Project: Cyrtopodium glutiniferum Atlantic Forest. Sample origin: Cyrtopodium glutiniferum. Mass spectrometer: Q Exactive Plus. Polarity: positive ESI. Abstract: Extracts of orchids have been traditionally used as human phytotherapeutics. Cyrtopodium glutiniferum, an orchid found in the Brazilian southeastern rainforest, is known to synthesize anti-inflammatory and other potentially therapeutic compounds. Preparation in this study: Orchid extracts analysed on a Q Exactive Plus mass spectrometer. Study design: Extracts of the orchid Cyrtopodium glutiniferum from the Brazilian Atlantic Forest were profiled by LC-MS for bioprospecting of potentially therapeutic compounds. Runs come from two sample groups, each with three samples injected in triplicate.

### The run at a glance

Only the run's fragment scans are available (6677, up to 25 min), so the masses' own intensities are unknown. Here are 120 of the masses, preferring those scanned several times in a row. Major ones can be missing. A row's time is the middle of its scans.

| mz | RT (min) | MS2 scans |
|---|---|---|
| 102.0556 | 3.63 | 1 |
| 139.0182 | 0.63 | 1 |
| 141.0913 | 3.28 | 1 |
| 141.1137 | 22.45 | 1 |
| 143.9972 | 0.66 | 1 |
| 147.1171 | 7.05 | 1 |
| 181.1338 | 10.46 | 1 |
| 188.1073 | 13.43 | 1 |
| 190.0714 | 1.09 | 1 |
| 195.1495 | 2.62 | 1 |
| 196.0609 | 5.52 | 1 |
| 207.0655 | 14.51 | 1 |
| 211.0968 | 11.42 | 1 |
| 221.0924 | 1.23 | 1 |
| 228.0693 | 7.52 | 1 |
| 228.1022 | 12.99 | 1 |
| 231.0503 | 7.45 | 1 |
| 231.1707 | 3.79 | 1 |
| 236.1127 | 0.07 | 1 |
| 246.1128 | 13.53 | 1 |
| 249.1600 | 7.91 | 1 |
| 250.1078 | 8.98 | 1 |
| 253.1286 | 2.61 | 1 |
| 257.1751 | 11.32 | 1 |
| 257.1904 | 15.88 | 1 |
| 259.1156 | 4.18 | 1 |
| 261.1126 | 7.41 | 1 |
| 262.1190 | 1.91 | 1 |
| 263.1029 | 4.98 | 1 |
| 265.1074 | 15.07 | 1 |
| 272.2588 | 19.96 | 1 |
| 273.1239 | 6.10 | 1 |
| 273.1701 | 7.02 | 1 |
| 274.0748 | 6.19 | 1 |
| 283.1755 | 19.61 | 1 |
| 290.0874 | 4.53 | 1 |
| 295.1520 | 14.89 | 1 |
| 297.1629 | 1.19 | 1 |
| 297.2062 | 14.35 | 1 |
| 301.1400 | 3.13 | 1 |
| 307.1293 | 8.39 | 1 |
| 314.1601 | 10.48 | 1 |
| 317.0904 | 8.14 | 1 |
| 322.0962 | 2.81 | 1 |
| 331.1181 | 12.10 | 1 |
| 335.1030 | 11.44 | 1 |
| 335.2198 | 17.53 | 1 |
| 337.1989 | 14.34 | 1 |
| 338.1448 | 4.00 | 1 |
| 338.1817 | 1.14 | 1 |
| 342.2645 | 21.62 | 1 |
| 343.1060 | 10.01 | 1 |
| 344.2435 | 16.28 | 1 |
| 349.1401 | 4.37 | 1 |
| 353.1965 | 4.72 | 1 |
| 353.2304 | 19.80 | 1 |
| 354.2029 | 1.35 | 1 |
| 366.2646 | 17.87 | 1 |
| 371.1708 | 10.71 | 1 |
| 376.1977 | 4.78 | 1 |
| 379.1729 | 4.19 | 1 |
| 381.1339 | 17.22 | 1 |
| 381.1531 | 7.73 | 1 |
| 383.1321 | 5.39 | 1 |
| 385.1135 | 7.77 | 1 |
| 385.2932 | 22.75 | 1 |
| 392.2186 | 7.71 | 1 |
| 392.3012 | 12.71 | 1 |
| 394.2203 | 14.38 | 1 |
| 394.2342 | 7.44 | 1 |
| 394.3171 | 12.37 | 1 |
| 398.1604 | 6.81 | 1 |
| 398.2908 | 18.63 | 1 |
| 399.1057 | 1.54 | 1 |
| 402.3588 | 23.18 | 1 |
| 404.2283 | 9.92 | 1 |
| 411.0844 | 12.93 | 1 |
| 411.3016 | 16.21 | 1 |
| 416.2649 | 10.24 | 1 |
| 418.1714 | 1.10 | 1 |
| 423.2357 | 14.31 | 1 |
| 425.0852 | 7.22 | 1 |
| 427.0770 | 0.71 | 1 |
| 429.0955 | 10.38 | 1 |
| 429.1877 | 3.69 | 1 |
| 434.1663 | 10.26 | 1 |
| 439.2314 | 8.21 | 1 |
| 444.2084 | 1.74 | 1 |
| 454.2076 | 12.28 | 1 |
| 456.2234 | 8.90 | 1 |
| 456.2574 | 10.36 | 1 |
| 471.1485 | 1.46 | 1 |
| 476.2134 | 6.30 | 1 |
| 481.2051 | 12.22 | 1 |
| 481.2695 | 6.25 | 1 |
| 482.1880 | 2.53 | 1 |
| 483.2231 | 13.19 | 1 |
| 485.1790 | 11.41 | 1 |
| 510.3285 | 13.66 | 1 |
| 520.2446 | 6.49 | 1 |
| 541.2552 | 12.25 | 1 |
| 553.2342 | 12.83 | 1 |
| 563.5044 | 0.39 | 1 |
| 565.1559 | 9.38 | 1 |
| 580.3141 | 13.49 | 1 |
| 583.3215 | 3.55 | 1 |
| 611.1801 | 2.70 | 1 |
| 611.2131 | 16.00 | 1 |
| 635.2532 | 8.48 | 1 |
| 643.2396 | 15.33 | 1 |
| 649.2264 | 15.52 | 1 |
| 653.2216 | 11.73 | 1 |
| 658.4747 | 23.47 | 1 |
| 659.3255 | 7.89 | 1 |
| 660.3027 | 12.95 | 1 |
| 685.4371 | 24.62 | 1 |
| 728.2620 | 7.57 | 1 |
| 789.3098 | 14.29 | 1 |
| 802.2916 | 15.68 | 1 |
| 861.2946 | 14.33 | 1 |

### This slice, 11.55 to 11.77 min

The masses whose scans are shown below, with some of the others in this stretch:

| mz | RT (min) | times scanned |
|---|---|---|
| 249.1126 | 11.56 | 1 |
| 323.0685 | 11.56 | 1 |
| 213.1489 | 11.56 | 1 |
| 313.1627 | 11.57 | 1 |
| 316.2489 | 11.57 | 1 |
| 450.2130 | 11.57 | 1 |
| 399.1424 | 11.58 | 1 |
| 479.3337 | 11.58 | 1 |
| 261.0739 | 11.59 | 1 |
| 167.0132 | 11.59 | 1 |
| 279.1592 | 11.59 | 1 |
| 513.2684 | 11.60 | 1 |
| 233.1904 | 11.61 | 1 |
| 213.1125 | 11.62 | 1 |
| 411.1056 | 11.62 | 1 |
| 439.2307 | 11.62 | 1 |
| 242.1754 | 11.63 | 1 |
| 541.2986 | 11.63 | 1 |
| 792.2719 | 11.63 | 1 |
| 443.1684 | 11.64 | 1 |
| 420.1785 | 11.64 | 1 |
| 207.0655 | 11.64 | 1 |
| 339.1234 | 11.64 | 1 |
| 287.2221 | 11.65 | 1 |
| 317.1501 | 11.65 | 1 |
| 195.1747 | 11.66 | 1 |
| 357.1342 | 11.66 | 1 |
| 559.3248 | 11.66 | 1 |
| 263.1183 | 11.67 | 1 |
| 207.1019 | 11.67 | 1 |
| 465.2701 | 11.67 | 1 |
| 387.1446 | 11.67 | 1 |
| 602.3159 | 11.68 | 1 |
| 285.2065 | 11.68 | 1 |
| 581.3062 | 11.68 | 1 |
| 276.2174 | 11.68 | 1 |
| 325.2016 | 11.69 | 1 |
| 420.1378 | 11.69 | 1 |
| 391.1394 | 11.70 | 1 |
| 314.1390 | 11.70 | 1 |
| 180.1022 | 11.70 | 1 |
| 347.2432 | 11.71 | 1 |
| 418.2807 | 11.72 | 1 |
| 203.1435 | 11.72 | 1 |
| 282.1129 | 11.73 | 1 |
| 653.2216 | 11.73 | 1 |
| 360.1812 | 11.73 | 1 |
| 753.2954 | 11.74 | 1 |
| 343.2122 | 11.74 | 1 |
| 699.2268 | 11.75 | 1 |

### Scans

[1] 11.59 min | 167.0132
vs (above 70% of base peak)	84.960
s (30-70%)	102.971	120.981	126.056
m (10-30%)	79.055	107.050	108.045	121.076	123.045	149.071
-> No confident formula. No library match.

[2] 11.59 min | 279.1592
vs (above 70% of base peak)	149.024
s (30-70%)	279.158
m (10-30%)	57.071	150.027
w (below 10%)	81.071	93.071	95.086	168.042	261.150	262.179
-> Ion C16H23O4+, likely [M+H]+ of C16H22O4; structure open. Estimated probability 0.95.
Assigned peaks:
  57.071: C4H9+
  95.086: C7H11+
  149.024: C8H5O3+
  279.158: C16H23O4+ precursor

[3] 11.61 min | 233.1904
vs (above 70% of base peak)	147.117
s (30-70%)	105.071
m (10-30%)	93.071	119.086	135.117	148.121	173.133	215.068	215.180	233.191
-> The ion is C16H25O+. Estimated probability 1.00.
Assigned peaks:
  93.071: C7H9+
  105.071: C8H9+
  119.086: C9H11+
  135.117: C10H15+ (C6H10O lost)
  147.117: C11H15+ (C5H10O lost)
  173.133: C13H17+ (C3H8O lost)
  215.180: C16H23+ (H2O lost)
  233.191: C16H25O+ precursor

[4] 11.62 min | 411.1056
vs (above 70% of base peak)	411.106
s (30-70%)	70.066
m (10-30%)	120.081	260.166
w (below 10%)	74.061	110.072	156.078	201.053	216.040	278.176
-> Small ions: 156.078 C6H10N3O2+, 120.081 C8H10N+, 110.072 C5H8N3+, 74.061 C3H8NO+, 70.066 C4H8N+. Commonly read as 120.081 (phenylalanine immonium), 110.072 (histidine immonium), 70.066 (proline immonium), though other structures fit. No confident formula. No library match.

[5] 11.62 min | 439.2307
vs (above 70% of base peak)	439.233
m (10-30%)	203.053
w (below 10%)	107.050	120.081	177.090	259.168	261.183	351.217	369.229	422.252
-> Neutral losses: C6H12O6 to 259.168. Small ions: 120.081 C8H10N+, 107.050 C7H7O+. No confident formula. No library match.

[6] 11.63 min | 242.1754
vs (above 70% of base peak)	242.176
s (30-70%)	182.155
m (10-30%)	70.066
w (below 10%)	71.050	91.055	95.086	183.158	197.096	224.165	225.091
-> Ion C13H24NO3+, likely [M+H]+ of C13H23NO3; structure open. Estimated probability 0.75.
Assigned peaks:
  70.066: C4H8N+
  71.050: C4H7O+
  95.086: C7H11+
  182.155: C11H20NO+ (C2H4O2 lost)
  224.165: C13H22NO2+ (H2O lost)
  242.176: C13H24NO3+ precursor

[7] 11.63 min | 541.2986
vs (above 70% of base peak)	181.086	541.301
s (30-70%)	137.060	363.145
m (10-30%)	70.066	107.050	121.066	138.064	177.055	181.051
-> Small ions: 121.066 C8H9O+, 107.050 C7H7O+, 70.066 C4H8N+. Commonly read as 70.066 (proline immonium), though other structures fit. No confident formula. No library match.

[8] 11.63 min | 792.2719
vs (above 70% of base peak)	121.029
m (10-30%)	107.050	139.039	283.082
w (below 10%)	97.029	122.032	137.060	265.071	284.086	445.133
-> Ion C37H46NO18+, likely [M+NH4]+ of C37H42O18; structure open. Estimated probability 0.97.
Assigned peaks:
  97.029: C5H5O2+
  107.050: C7H7O+
  121.029: C7H5O2+
  139.039: C7H7O3+
  265.071: C13H13O6+
  283.082: C13H15O7+

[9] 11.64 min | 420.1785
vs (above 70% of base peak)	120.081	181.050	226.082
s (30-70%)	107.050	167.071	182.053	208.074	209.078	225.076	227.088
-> Small ions: 120.081 C8H10N+, 107.050 C7H7O+. Commonly read as 120.081 (phenylalanine immonium), though other structures fit. No confident formula. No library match.

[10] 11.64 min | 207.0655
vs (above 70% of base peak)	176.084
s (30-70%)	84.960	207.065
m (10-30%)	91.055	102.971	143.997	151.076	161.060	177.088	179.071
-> Tentative composition C11H11O4+. Much of the strong signal is not assigned to this ion.

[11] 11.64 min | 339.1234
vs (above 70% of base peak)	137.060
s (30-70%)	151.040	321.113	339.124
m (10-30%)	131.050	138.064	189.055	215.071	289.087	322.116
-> The ion is C20H19O5+. Estimated probability 1.00.
Assigned peaks:
  131.050: C9H7O+
  137.060: C8H9O2+
  151.040: C8H7O3+
  189.055: C11H9O3+
  215.071: C13H11O3+
  289.087: C19H13O3+
  321.113: C20H17O4+ (H2O lost)
  339.124: C20H19O5+ precursor

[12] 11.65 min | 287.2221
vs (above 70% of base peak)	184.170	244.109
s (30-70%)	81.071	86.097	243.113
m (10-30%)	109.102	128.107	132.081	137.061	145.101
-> Small ions: 132.081 C9H10N+, 109.102 C8H13+, 86.097 C5H12N+, 81.071 C6H9+. Commonly read as 86.097 (leucine or isoleucine immonium), though other structures fit. No confident formula. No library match.

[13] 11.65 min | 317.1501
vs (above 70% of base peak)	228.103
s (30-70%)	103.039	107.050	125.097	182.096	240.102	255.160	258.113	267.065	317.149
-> Ion C17H21N2O4+, likely [M+H]+ of C17H20N2O4; structure open. Estimated probability 0.74.
Assigned peaks:
  103.039: C4H7O3+
  107.050: C7H7O+
  125.097: C8H13O+
  228.103: C14H14NO2+ (C3H7NO2 lost)
  240.102: C15H14NO2+ (C2H7NO2 lost)
  258.113: C15H16NO3+ (C2H5NO lost)
  317.149: C17H21N2O4+ precursor
Possible structures for C17H20N2O4 [M+H]+ (probability):
  13% Cc1ncc(CO)c(CNC(Cc2ccccc2)C(=O)O)c1O
  87% not listed

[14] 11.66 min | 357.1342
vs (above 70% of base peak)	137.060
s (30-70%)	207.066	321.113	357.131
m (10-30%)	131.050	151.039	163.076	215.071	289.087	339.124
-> Ion C20H21O6+, likely [M+H]+ of C20H20O6; structure open. Estimated probability 0.97.
Assigned peaks:
  131.050: C9H7O+
  137.060: C8H9O2+
  151.039: C8H7O3+
  163.076: C10H11O2+
  207.066: C11H11O4+
  215.071: C13H11O3+
  289.087: C19H13O3+
  321.113: C20H17O4+ (2 H2O lost)
  339.124: C20H19O5+ (H2O lost)
  357.131: C20H21O6+ precursor

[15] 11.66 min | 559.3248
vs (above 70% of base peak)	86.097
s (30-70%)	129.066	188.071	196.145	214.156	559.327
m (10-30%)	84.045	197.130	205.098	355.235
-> Ion C28H43N6O6+, likely [M+H]+ of C28H42N6O6; structure open. Estimated probability 0.99.
Assigned peaks:
  84.045: C4H6NO+
  86.097: C5H12N+
  129.066: C5H9N2O2+
  188.071: C11H10NO2+
  196.145: C10H18N3O+
  197.130: C10H17N2O2+
  205.098: C11H13N2O2+
  214.156: C10H20N3O2+
  559.327: C28H43N6O6+ precursor

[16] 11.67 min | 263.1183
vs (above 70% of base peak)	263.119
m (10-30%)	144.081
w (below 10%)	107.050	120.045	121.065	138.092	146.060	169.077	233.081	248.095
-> Ion C17H15N2O+, likely [M+H]+ of C17H14N2O; structure open. Estimated probability 0.94.
Assigned peaks:
  107.050: C7H7O+
  120.045: C7H6NO+
  121.065: C8H9O+
  144.081: C10H10N+
  146.060: C9H8NO+
  169.077: C11H9N2+ (C6H6O lost)
  248.095: C16H12N2O+•
  263.119: C17H15N2O+ precursor
Possible structures for C17H14N2O [M+H]+ (probability):
  18% 2-(4,9-dihydro-3H-pyrido[3,4-b]indol-1-yl)phenol, Oc1ccccc1C1=NCCc2c1[nH]c1ccccc21
  9% Oc1ccc(C2=NCCc3c2[nH]c2ccccc32)cc1 (in silico)
  73% not listed

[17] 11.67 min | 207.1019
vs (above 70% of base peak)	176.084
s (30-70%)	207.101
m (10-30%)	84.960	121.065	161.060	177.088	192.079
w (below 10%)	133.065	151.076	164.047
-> The ion is C12H15O3+. Estimated probability 1.00.
Assigned peaks:
  121.065: C8H9O+ (C4H6O2 lost)
  133.065: C9H9O+ (C3H6O2 lost)
  151.076: C9H11O2+ (C3H4O lost)
  161.060: C10H9O2+ (C2H6O lost)
  176.084: C11H12O2+•
  192.079: C11H12O3+•
  207.101: C12H15O3+ precursor

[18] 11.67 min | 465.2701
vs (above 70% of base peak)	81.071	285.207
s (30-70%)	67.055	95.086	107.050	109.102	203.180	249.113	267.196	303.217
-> Ion C22H41O10+, likely [M+H]+ of C22H40O10; structure open. Estimated probability 0.88.
Assigned peaks:
  67.055: C5H7+
  81.071: C6H9+
  95.086: C7H11+
  107.050: C7H7O+
  109.102: C8H13+
  203.180: C15H23+
  249.113: C14H17O4+
  267.196: C16H27O3+
  285.207: C16H29O4+

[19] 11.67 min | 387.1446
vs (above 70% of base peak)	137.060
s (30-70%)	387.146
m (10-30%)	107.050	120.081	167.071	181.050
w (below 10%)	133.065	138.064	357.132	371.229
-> Small ions: 120.081 C8H10N+, 107.050 C7H7O+. Commonly read as 120.081 (phenylalanine immonium), though other structures fit. No confident formula. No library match. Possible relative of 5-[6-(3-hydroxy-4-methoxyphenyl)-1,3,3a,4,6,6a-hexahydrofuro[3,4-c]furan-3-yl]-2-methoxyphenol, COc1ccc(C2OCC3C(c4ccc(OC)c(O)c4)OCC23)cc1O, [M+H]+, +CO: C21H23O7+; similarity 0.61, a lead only.

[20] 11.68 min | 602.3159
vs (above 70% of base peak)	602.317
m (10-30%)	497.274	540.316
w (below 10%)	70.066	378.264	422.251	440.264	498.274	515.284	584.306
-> Tentative composition C27H49NNaO12+. This ion alone may not settle the call. Estimated probability 0.65.
Assigned peaks:
  70.066: C4H8N+
  378.264: C20H37NNaO4+
  440.264: C21H39NNaO7+
  497.274: C24H42NaO9+
  515.284: C24H44NaO10+ (C3H5NO2 lost)
  540.316: C26H47NNaO9+ (CH2O3 lost)
  584.306: C27H47NNaO11+ (H2O lost)
  602.317: C27H49NNaO12+ precursor

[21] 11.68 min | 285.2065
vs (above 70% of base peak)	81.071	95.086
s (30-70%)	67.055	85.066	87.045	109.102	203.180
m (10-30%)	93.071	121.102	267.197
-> The ion is C16H29O4+. Estimated probability 0.99.
Assigned peaks:
  67.055: C5H7+
  81.071: C6H9+
  85.066: C5H9O+
  87.045: C4H7O2+
  93.071: C7H9+
  95.086: C7H11+
  109.102: C8H13+
  121.102: C9H13+
  203.180: C15H23+
  267.197: C16H27O3+ (H2O lost)

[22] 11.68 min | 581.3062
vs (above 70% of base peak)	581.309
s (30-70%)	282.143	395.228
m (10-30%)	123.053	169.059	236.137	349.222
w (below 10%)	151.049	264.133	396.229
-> Appears at about the same time as scan 15, and together they fit one molecule, C28H42N6O6, as [M+H]+ there and [M+Na]+ here. The ion is then C28H42N6NaO6+.
Assigned peaks:
  123.053: C4H8N2NaO+
  151.049: C5H8N2NaO2+
  169.059: C5H10N2NaO3+
  264.133: C11H19N3NaO3+
  282.143: C8H20N5O6+
  349.222: C13H29N6O5+
  395.228: C17H32N4NaO5+
  581.309: C28H42N6NaO6+ precursor

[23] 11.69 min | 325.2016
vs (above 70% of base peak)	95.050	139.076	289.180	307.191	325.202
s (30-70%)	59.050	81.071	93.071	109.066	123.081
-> The ion is C18H29O5+. Estimated probability 0.98.
Assigned peaks:
  59.050: C3H7O+
  81.071: C6H9+
  93.071: C7H9+
  95.050: C6H7O+
  109.066: C7H9O+
  123.081: C8H11O+
  139.076: C8H11O2+
  307.191: C18H27O4+ (H2O lost)
  325.202: C18H29O5+ precursor

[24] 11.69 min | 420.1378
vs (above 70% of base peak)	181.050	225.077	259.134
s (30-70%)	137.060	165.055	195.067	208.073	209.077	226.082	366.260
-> No confident formula. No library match.

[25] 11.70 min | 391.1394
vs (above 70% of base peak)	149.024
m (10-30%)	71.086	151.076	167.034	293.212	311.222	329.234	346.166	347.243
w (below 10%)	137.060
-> The ion is C20H23O8+. Estimated probability 0.93.
Assigned peaks:
  71.086: C5H11+
  137.060: C8H9O2+
  149.024: C8H5O3+
  151.076: C9H11O2+
  167.034: C8H7O4+

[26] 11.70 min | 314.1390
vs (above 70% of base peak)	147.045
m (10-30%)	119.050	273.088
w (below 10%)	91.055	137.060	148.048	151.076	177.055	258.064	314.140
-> The ion is C18H20NO4+. Estimated probability 0.99.
Assigned peaks:
  91.055: C7H7+
  119.050: C8H7O+
  137.060: C8H9O2+
  147.045: C9H7O2+
  151.076: C9H11O2+
  177.055: C10H9O3+
  314.140: C18H20NO4+ precursor

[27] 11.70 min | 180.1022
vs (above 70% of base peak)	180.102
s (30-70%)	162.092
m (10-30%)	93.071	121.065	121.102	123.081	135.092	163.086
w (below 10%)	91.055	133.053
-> The ion is C10H14NO2+. Estimated probability 0.99.
Assigned peaks:
  91.055: C7H7+ (C3H7NO2 lost)
  93.071: C7H9+ (C3H5NO2 lost)
  121.065: C8H9O+ (C2H5NO lost)
  121.102: C9H13+ (CHNO2 lost)
  123.081: C8H11O+ (C2H3NO lost)
  133.053: C8H7NO+•
  162.092: C10H12NO+ (H2O lost)
  180.102: C10H14NO2+ precursor

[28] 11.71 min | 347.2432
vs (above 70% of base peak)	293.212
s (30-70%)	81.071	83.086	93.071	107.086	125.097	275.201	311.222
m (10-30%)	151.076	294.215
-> The ion is C18H35O6+. Estimated probability 1.00.
Assigned peaks:
  81.071: C6H9+
  83.086: C6H11+
  93.071: C7H9+
  107.086: C8H11+
  125.097: C8H13O+
  151.076: C9H11O2+
  275.201: C18H27O2+
  293.212: C18H29O3+ (3 H2O lost)
  311.222: C18H31O4+ (2 H2O lost)

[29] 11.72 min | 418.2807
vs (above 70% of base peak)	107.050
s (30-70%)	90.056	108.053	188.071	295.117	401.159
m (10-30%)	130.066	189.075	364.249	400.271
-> Tentative composition C21H40NO7+. Estimated probability 0.59.
Assigned peaks:
  90.056: C3H8NO2+
  107.050: C7H7O+
  130.066: C9H8N+
  188.071: C11H10NO2+
  364.249: C21H34NO4+ (3 H2O lost)
  400.271: C21H38NO6+ (H2O lost)

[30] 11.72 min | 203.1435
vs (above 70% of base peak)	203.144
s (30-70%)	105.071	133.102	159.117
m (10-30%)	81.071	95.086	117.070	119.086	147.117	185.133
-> The ion is C14H19O+. Estimated probability 1.00.
Assigned peaks:
  81.071: C6H9+
  95.086: C7H11+
  105.071: C8H9+ (C6H10O lost)
  117.070: C9H9+ (C5H10O lost)
  119.086: C9H11+ (C5H8O lost)
  133.102: C10H13+ (C4H6O lost)
  147.117: C11H15+ (C3H4O lost)
  159.117: C12H15+ (C2H4O lost)
  185.133: C14H17+ (H2O lost)
  203.144: C14H19O+ precursor

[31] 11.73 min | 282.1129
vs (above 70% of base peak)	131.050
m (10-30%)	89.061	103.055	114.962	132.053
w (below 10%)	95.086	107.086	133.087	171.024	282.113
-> Tentative composition C17H16NO3+. Estimated probability 0.53.
Assigned peaks:
  95.086: C7H11+
  103.055: C8H7+
  107.086: C8H11+
  131.050: C9H7O+
  282.113: C17H16NO3+ precursor

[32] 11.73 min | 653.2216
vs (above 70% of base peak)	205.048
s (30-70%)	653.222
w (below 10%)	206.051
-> Ion C32H38NaO13+, likely [M+Na]+ of C32H38O13; structure open. Estimated probability 0.97.
Assigned peaks:
  205.048: C9H10NaO4+
  653.222: C32H38NaO13+ precursor

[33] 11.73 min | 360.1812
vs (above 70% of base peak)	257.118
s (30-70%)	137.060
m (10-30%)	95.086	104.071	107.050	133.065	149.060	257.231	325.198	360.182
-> The ion is C20H26NO5+. Estimated probability 0.94.
Assigned peaks:
  95.086: C7H11+
  104.071: C4H10NO2+
  107.050: C7H7O+
  133.065: C9H9O+
  137.060: C8H9O2+
  149.060: C9H9O2+
  257.118: C16H17O3+
  360.182: C20H26NO5+ precursor

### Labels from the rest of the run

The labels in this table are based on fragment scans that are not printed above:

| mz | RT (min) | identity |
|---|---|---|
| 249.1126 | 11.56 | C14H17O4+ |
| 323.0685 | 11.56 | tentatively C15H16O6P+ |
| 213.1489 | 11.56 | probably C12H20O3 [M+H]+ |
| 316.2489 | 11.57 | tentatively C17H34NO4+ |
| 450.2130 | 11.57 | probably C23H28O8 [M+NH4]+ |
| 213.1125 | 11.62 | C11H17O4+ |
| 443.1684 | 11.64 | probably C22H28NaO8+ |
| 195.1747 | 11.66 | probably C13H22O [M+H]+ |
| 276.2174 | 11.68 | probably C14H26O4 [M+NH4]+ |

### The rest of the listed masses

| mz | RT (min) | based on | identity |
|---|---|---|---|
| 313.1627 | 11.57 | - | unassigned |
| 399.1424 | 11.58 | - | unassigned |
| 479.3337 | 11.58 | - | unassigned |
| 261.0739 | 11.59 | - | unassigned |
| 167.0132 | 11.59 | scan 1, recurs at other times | unassigned (perhaps background, or a peak's tail) |
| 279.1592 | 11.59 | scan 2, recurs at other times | probably C16H22O4 [M+H]+ (perhaps background, or a peak's tail) |
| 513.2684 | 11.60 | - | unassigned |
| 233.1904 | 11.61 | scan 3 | C16H25O+ |
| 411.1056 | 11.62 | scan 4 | unassigned |
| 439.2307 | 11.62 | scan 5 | unassigned |
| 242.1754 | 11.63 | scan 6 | probably C13H23NO3 [M+H]+ |
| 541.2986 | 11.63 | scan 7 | unassigned |
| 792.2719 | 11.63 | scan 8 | probably C37H42O18 [M+NH4]+ |
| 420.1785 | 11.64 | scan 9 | unassigned |
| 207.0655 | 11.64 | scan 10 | tentatively C11H11O4+ (the spectrum may be mixed) |
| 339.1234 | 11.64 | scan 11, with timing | probably [M+H-H2O]+ of the molecule that gives 357.1342 (C20H20O6) |
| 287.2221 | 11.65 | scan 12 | unassigned |
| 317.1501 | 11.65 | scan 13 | probably C17H20N2O4 [M+H]+ |
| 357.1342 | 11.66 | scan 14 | probably C20H20O6 [M+H]+ |
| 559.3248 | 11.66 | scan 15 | probably C28H42N6O6 [M+H]+ |
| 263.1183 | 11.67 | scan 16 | probably C17H14N2O [M+H]+ |
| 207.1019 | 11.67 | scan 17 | C12H15O3+ |
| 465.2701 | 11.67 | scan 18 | probably C22H40O10 [M+H]+ |
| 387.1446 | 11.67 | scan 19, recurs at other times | unassigned (perhaps background, or a peak's tail) |
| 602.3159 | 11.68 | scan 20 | tentatively C27H49NNaO12+ |
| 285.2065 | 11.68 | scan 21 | C16H29O4+ |
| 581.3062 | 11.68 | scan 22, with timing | probably [M+Na]+ of the molecule that gives 559.3248 (C28H42N6O6) |
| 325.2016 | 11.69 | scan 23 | C18H29O5+ |
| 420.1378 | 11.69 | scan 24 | unassigned |
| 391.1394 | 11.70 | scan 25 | C20H23O8+ |
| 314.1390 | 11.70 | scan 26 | C18H20NO4+ |
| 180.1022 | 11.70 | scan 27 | C10H14NO2+ |
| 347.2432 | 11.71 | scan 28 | C18H35O6+ |
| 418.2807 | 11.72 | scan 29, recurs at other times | tentatively C21H40NO7+ (perhaps background, or a peak's tail) |
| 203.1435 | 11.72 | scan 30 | C14H19O+ |
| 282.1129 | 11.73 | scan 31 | tentatively C17H16NO3+ |
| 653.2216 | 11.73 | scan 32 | probably C32H38O13 [M+Na]+ |
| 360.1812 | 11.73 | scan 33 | C20H26NO5+ |
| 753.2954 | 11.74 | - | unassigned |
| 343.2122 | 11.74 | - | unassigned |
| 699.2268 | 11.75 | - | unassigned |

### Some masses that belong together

- At 11.66 min, 2 masses probably come from one molecule, C20H20O6: 357.1342 [M+H]+ and 339.1234 [M+H-H2O]+.
- At 11.66 min, 2 masses probably come from one molecule, C28H42N6O6: 559.3248 [M+H]+ and 581.3062 [M+Na]+.